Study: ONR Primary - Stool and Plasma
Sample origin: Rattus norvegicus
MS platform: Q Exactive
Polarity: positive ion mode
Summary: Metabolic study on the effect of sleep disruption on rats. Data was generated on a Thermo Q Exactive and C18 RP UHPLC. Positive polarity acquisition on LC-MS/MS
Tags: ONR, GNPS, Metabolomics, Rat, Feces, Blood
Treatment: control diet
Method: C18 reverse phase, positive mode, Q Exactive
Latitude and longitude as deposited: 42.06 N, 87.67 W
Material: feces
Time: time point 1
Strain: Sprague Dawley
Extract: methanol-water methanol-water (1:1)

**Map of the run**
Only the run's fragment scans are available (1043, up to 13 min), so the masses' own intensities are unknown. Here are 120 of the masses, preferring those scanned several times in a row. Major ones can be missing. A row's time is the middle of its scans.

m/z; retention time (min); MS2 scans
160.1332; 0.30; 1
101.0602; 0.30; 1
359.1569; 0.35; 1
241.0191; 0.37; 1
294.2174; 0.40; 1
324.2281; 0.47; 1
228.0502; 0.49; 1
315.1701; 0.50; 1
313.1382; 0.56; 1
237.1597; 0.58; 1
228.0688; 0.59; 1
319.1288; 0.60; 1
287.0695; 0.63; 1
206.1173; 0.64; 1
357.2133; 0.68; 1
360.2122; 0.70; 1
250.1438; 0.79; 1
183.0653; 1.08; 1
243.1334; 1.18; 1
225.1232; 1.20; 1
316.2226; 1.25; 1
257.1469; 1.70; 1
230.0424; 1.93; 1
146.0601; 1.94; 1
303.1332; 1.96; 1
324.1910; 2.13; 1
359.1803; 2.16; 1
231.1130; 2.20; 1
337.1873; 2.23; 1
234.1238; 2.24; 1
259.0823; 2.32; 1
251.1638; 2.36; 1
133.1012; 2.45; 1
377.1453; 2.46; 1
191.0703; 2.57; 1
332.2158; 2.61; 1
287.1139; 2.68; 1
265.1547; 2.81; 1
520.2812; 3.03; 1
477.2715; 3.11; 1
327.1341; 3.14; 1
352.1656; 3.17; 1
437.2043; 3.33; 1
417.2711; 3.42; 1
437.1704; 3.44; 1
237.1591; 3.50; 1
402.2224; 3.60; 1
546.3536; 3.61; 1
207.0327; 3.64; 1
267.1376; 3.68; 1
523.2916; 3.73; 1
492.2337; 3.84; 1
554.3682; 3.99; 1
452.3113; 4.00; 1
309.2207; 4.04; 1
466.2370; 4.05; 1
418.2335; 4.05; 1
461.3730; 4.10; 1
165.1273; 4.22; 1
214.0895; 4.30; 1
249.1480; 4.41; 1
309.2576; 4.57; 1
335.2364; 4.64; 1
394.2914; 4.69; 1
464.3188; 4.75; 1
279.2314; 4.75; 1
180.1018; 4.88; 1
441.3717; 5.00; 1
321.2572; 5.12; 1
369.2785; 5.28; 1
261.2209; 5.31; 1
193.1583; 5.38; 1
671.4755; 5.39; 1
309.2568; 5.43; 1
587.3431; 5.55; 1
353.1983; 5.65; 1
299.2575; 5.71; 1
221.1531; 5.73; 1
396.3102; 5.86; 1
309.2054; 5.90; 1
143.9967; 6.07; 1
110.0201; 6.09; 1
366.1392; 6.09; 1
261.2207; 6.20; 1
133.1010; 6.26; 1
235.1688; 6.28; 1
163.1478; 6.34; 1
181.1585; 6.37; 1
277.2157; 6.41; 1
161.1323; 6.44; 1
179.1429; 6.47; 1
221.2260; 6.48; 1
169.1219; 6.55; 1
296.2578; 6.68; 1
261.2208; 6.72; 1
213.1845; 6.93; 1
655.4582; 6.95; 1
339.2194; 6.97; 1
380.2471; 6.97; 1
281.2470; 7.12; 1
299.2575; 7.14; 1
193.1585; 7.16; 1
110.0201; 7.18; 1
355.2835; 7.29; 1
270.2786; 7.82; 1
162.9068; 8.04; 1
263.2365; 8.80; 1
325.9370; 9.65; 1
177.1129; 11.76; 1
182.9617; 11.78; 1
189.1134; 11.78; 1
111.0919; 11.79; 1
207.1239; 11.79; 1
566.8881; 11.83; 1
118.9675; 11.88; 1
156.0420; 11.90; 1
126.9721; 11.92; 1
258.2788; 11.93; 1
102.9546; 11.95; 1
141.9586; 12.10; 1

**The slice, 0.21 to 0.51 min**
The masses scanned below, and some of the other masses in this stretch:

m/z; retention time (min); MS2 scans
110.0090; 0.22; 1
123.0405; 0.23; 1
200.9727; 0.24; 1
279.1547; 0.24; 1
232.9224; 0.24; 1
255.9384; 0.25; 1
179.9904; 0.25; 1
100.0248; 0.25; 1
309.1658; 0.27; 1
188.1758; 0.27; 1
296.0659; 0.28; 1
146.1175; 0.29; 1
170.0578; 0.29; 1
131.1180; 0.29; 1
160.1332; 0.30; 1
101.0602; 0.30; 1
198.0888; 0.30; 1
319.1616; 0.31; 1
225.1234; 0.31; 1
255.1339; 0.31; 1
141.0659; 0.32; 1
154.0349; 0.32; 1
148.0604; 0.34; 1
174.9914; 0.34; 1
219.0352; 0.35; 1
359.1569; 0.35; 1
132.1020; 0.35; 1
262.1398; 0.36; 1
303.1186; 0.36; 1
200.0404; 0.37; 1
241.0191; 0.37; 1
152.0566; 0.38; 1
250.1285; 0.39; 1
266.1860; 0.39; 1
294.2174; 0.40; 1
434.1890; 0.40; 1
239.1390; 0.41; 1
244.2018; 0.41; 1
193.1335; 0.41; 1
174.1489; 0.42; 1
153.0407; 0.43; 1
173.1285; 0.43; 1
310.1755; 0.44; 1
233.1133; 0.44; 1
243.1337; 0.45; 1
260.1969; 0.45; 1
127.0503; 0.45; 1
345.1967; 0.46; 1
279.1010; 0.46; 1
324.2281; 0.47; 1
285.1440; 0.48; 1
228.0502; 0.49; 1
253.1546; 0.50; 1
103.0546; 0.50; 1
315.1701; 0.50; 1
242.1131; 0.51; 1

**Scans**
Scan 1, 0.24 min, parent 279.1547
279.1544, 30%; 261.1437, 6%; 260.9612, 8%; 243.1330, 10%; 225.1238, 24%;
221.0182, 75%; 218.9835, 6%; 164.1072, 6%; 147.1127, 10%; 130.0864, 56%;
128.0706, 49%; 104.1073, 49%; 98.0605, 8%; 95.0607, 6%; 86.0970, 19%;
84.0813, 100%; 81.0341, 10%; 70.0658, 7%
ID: Ion C11H23N2O6+, likely [M+H]+ of C11H22N2O6; structure open. Class: Carboxylic acids and derivatives.
Candidates for C11H22N2O6 [M+H]+, with the chance of each:
- NC(CCCCNCC(=O)C(O)C(O)CO)C(=O)O 40%
- NC(CCCCNCC1(O)OCC(O)C1O)C(=O)O 23%
- other 37%

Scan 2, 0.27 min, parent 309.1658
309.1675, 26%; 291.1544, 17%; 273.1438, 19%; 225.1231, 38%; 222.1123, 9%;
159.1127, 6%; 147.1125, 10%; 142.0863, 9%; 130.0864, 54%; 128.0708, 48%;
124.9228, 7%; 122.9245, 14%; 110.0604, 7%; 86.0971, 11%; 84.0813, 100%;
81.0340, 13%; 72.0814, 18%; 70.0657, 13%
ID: Tentative: fructosyl-lysine (C12H24N2O7, [M+H]+), NC(CCCCNCC(=O)C(O)C(O)C(O)CO)C(=O)O, or a close isomer. (Organic acids and derivatives / Carboxylic acids and derivatives)

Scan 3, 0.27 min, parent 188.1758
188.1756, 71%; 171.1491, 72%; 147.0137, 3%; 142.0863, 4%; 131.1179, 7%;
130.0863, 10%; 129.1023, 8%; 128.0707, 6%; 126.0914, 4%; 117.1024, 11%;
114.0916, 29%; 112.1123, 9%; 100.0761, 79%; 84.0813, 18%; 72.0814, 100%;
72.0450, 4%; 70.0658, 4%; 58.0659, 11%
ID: N1-Acetylspermidine, C9H21N3O, [M+H]+, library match (level 2). SMILES CC(=O)NCCCNCCCCN. Compound class: Organic acids and derivatives / Carboximidic acids and derivatives.

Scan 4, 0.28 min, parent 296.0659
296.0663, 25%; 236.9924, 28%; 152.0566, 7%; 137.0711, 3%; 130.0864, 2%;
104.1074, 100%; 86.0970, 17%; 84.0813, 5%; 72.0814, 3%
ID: C8H20NO6P, seen as [M+K]+; assigned to Glycero-3-phosphocholine, C[N+](C)(C)CCOP(=O)([O-])OCC(O)CO. Class: Glycerophospholipids.
Candidates for C8H20NO6P [M+K]+, with the chance of each:
- Glycero-3-phosphocholine, C[N+](C)(C)CCOP(=O)([O-])OCC(O)CO 95%
- other 5%

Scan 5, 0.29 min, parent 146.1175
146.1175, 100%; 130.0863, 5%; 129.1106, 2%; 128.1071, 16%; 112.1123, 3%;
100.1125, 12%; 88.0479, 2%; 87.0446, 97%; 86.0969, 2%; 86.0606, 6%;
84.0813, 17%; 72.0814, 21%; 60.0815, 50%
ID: Composition C7H16NO2+; not identified further.

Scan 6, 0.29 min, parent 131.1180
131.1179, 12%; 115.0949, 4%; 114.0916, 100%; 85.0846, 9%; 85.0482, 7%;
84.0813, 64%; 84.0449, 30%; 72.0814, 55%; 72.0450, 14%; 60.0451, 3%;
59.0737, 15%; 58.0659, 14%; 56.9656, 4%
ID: Ion C6H15N2O+, likely [M+H]+ of C6H14N2O; structure open.
Candidates for C6H14N2O [M+H]+, with the chance of each:
- N-acetylputrescine, CC(=O)NCCCCN 37%
- NCCCCNCC=O (in silico) 6%
- other 57%

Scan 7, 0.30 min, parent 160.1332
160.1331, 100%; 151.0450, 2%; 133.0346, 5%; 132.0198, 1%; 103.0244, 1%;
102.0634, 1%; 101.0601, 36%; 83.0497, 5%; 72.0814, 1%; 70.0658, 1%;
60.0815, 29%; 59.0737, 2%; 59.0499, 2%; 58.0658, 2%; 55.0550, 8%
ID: Composition C8H18NO2+; not identified further.

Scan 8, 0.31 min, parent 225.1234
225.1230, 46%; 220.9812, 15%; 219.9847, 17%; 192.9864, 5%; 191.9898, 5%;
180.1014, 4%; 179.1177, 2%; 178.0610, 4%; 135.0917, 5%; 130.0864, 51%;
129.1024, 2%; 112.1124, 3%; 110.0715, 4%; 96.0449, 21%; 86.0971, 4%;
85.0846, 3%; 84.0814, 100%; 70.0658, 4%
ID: Composition C11H17N2O3+; not identified further. Class: Carboxylic acids and derivatives.
Candidates for C11H16N2O3 [M+H]+, with the chance of each:
- 2-azaniumyl-6-(3-oxidopyridin-1-ium-1-yl)hexanoate, NC(CCCC[n+]1cccc(O)c1)C(=O)[O-] 27%
- NC(CCCCn1ccc(=O)cc1)C(=O)O (in silico) 5%
- other 68%

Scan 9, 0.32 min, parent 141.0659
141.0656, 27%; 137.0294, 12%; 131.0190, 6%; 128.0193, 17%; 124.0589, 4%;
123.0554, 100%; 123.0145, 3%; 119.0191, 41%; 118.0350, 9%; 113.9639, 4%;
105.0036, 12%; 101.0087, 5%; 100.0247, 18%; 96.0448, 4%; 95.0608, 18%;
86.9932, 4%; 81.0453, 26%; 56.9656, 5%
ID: Ion C6H9N2O2+, likely [M+H]+ of C6H8N2O2; structure open.
Candidates for C6H8N2O2 [M+H]+, with the chance of each:
- imidazole propionate, O=C(O)CCc1c[nH]cn1 47%
- 2-(1,2-dihydropyrazin-2-yl)acetic acid, O=C(O)CC1C=NC=CN1 5%
- other 48%

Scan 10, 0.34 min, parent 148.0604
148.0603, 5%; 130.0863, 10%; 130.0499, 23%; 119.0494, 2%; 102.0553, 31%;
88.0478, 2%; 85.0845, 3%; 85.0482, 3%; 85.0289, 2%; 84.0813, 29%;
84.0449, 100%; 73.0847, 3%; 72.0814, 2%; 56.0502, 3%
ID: Tentative: glutamic acid (C5H9NO4, [M+H]+), C(CC(=O)O)C(N)C(=O)O, or a close isomer. (Organic acids and derivatives > Carboxylic acids and derivatives)

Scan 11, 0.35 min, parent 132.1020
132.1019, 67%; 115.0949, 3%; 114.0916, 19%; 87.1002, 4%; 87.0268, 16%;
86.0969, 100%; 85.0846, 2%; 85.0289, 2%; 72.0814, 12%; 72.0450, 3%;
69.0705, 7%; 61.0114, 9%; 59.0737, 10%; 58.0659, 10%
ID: Ion C6H14NO2+, likely [M+H]+ of C6H13NO2; structure open.
Candidates for C6H13NO2 [M+H]+, with the chance of each:
- Leucine, CC(C)CC(N)C(=O)O 10%
- Isoleucine, CCC(C)C(N)C(=O)O 3%
- other 87%

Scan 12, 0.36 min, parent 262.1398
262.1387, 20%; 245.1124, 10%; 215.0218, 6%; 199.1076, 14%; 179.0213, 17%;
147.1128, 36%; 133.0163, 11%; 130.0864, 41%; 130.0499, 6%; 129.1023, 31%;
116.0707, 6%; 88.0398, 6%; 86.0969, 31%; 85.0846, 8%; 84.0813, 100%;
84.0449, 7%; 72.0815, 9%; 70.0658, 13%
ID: Formula C10H19N3O5, ion [M+H]+. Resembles Alpha-Aspartyl-lysine (NCCCCC(NC(=O)C(N)CC(=O)O)C(=O)O) but not peak for peak; possibly an isomer. Class: Organic acids and derivatives / Carboxylic acids and derivatives.

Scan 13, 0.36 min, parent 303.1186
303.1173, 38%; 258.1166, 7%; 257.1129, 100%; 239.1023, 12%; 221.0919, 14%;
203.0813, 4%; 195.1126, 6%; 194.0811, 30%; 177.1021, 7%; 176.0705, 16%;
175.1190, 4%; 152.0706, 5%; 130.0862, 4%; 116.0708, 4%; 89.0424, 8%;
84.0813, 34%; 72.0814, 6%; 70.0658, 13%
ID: Ion C12H19N2O7+, likely [M+H]+ of C12H18N2O7; structure open. Class: Carboxylic acids and derivatives.

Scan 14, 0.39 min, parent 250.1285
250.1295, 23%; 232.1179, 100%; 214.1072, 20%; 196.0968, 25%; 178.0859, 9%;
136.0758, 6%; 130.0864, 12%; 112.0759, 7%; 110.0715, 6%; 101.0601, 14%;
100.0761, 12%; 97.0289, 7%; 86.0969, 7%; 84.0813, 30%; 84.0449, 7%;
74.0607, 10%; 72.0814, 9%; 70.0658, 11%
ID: Ion C10H20NO6+, likely [M+H]+ of C10H19NO6; structure open.
Candidates for C10H19NO6 [M+H]+, with the chance of each:
- CC(C)C(NCC1(O)OCC(O)C1O)C(=O)O (in silico) 12%
- CC(C)C(NCC(=O)C(O)C(O)CO)C(=O)O 8%
- other 80%

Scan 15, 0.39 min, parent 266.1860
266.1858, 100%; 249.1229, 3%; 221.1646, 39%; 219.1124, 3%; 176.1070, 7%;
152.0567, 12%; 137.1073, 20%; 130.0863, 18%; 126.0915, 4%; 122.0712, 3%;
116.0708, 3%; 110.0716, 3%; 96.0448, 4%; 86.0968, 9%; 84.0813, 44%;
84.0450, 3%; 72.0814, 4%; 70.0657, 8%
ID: Best ion formula, uncertain: C14H24N3O2+.

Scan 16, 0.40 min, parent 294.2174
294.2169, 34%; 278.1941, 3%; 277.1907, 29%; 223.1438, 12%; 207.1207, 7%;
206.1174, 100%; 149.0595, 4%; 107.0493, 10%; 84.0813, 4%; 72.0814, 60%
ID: Level 3: related to the [M+H]+ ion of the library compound, NCCCCNCCCNC(=O)C=Cc1ccccc1, with +H2O (+18.0106 Da). Ion formula C16H28N3O2+. Probably water added: a hydrated form, or a less dehydrated ion of the same compound; the site is not known. The scaffold is a hypothesis.

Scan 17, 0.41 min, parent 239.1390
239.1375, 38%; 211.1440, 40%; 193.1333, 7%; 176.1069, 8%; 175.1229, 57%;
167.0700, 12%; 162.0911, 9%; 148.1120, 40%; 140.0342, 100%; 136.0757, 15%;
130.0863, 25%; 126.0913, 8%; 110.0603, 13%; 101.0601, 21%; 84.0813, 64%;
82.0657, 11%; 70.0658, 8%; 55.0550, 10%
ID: Best ion formula, uncertain: C12H19N2O3+.

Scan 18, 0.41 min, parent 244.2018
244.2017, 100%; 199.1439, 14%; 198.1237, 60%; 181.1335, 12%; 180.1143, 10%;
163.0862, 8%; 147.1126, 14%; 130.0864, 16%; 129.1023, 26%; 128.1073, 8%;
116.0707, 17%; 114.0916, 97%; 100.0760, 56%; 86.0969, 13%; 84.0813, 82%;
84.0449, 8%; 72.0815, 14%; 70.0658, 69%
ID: Composition C12H26N3O2+; not identified further.

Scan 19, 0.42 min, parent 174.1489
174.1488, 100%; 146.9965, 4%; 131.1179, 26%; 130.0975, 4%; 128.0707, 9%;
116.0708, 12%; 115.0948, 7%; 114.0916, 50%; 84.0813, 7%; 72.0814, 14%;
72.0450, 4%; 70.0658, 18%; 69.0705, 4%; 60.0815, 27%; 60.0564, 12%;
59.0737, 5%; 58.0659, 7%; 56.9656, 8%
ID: Composition C9H20NO2+; not identified further.

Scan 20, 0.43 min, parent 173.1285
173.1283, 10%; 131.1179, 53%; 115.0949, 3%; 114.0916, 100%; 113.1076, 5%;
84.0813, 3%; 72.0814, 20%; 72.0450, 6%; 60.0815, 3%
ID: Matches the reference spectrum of N-(4-acetamidobutyl)acetamide. Formula C8H16N2O2, ion [M+H]+, structure O=C(C)NCCCCNC(C)=O. Compound class: Carboxylic acids and derivatives.

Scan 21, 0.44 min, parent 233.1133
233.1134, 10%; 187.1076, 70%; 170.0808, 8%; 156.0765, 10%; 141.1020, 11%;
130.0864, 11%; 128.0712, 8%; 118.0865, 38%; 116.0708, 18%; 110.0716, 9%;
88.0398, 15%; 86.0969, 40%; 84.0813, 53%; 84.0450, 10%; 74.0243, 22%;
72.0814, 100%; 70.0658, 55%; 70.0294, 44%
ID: Ion C9H17N2O5+, likely [M+H]+ of C9H16N2O5; structure open.
Candidates for C9H16N2O5 [M+H]+, with the chance of each:
- CC(C)C(NC(=O)CC(N)C(=O)O)C(=O)O 46%
- Aspartyl-Valine, CC(C)C(NC(=O)C(N)CC(=O)O)C(=O)O 17%
- other 37%

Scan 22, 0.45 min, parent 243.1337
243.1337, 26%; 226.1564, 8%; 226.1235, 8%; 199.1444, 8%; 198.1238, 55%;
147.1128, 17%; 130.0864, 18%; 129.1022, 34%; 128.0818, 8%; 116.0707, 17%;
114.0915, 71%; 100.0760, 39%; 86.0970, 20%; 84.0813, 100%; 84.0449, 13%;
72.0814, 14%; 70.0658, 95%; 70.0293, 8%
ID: Ion C11H19N2O4+, likely [M+H]+ of C11H18N2O4; structure open.
Candidates for C11H18N2O4 [M+H]+, with the chance of each:
- NCCCCC(=O)C(=O)N1CCCC1C(=O)O (in silico) 16%
- other 84%

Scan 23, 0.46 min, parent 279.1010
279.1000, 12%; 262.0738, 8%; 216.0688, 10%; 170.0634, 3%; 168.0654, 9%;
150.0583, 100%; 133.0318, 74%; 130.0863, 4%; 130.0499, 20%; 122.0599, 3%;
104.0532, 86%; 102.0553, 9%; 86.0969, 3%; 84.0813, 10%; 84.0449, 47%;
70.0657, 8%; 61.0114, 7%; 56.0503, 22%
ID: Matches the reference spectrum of gamma-Glutamylmethionine. Formula C10H18N2O5S, ion [M+H]+, structure CSCCC(N=C(O)CCC(N)C(=O)O)C(=O)O. (Organic acids and derivatives / Carboxylic acids and derivatives)

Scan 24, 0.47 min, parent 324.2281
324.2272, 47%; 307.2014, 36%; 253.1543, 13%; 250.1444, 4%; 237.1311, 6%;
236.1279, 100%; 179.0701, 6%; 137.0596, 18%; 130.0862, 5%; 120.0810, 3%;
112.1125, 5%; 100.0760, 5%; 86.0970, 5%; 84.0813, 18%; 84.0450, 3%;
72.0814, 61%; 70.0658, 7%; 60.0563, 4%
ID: Ion C17H30N3O3+, likely [M+H]+ of C17H29N3O3; structure open. Class: Phenols.
Candidates for C17H29N3O3 [M+H]+, with the chance of each:
- COc1cc(CCC(=O)NCCCNCCCCN)ccc1O (in silico) 19%
- COc1cc(CCC(=O)NCCCCNCCCN)ccc1O (in silico) 3%
- other 78%

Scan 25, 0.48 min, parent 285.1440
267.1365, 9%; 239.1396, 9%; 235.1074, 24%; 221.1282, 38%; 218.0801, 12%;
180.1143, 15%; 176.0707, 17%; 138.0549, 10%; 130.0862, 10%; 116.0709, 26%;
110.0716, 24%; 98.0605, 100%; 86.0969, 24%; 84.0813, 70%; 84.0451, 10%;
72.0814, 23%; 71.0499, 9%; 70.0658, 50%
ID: Composition C13H21N2O5+; not identified further. Class: Carboxylic acids and derivatives.

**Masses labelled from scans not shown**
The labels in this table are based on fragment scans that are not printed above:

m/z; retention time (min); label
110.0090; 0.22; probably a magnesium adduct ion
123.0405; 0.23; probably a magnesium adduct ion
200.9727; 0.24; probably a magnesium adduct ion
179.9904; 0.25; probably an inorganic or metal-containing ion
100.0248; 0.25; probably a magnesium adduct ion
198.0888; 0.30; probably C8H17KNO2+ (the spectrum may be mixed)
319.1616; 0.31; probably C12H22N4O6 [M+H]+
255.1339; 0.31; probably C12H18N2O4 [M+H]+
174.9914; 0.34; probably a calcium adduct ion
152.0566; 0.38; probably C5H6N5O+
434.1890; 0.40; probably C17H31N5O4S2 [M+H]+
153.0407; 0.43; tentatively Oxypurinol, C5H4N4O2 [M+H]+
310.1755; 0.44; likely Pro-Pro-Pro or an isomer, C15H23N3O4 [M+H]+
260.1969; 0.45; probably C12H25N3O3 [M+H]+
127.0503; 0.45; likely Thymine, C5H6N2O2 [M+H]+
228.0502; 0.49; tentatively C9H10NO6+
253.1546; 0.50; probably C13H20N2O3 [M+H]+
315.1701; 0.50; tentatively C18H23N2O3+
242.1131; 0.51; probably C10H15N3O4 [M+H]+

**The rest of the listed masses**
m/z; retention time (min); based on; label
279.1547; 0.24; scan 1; probably C11H22N2O6 [M+H]+
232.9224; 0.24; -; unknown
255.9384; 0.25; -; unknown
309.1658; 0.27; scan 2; tentatively fructosyl-lysine or an isomer, C12H24N2O7 [M+H]+
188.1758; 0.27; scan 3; putatively N1-Acetylspermidine, C9H21N3O [M+H]+
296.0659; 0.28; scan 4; Glycero-3-phosphocholine, C8H20NO6P [M+K]+
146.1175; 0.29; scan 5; C7H16NO2+
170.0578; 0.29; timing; probably [M+K]+ of the molecule that gives 132.1020 (C6H13NO2)
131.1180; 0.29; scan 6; probably C6H14N2O [M+H]+
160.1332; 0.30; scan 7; C8H18NO2+
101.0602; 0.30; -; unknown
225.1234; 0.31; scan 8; C11H17N2O3+
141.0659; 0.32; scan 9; probably C6H8N2O2 [M+H]+
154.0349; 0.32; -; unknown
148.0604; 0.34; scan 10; tentatively glutamic acid or an isomer, C5H9NO4 [M+H]+
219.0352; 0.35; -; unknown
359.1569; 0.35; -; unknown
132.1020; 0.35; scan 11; probably C6H13NO2 [M+H]+
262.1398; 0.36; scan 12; tentatively Alpha-Aspartyl-lysine or an isomer, C10H19N3O5 [M+H]+
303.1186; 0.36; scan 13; probably C12H18N2O7 [M+H]+
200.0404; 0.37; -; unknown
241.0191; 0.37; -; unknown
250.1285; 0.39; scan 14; probably C10H19NO6 [M+H]+
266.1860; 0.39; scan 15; tentatively C14H24N3O2+
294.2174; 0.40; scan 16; C16H28N3O2+
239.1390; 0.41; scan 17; tentatively C12H19N2O3+
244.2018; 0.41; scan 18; C12H26N3O2+
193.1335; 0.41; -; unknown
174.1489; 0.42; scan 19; C9H20NO2+
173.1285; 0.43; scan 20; putatively N-(4-acetamidobutyl)acetamide, C8H16N2O2 [M+H]+
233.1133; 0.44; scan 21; probably C9H16N2O5 [M+H]+
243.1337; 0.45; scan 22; probably C11H18N2O4 [M+H]+
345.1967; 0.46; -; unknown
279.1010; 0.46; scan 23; putatively gamma-Glutamylmethionine, C10H18N2O5S [M+H]+
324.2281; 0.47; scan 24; probably C17H29N3O3 [M+H]+
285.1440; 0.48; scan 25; C13H21N2O5+
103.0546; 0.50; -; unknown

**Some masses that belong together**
- At 0.35 min, 2 masses probably come from one molecule, C6H13NO2: 132.1020 [M+H]+ and 170.0578 [M+K]+.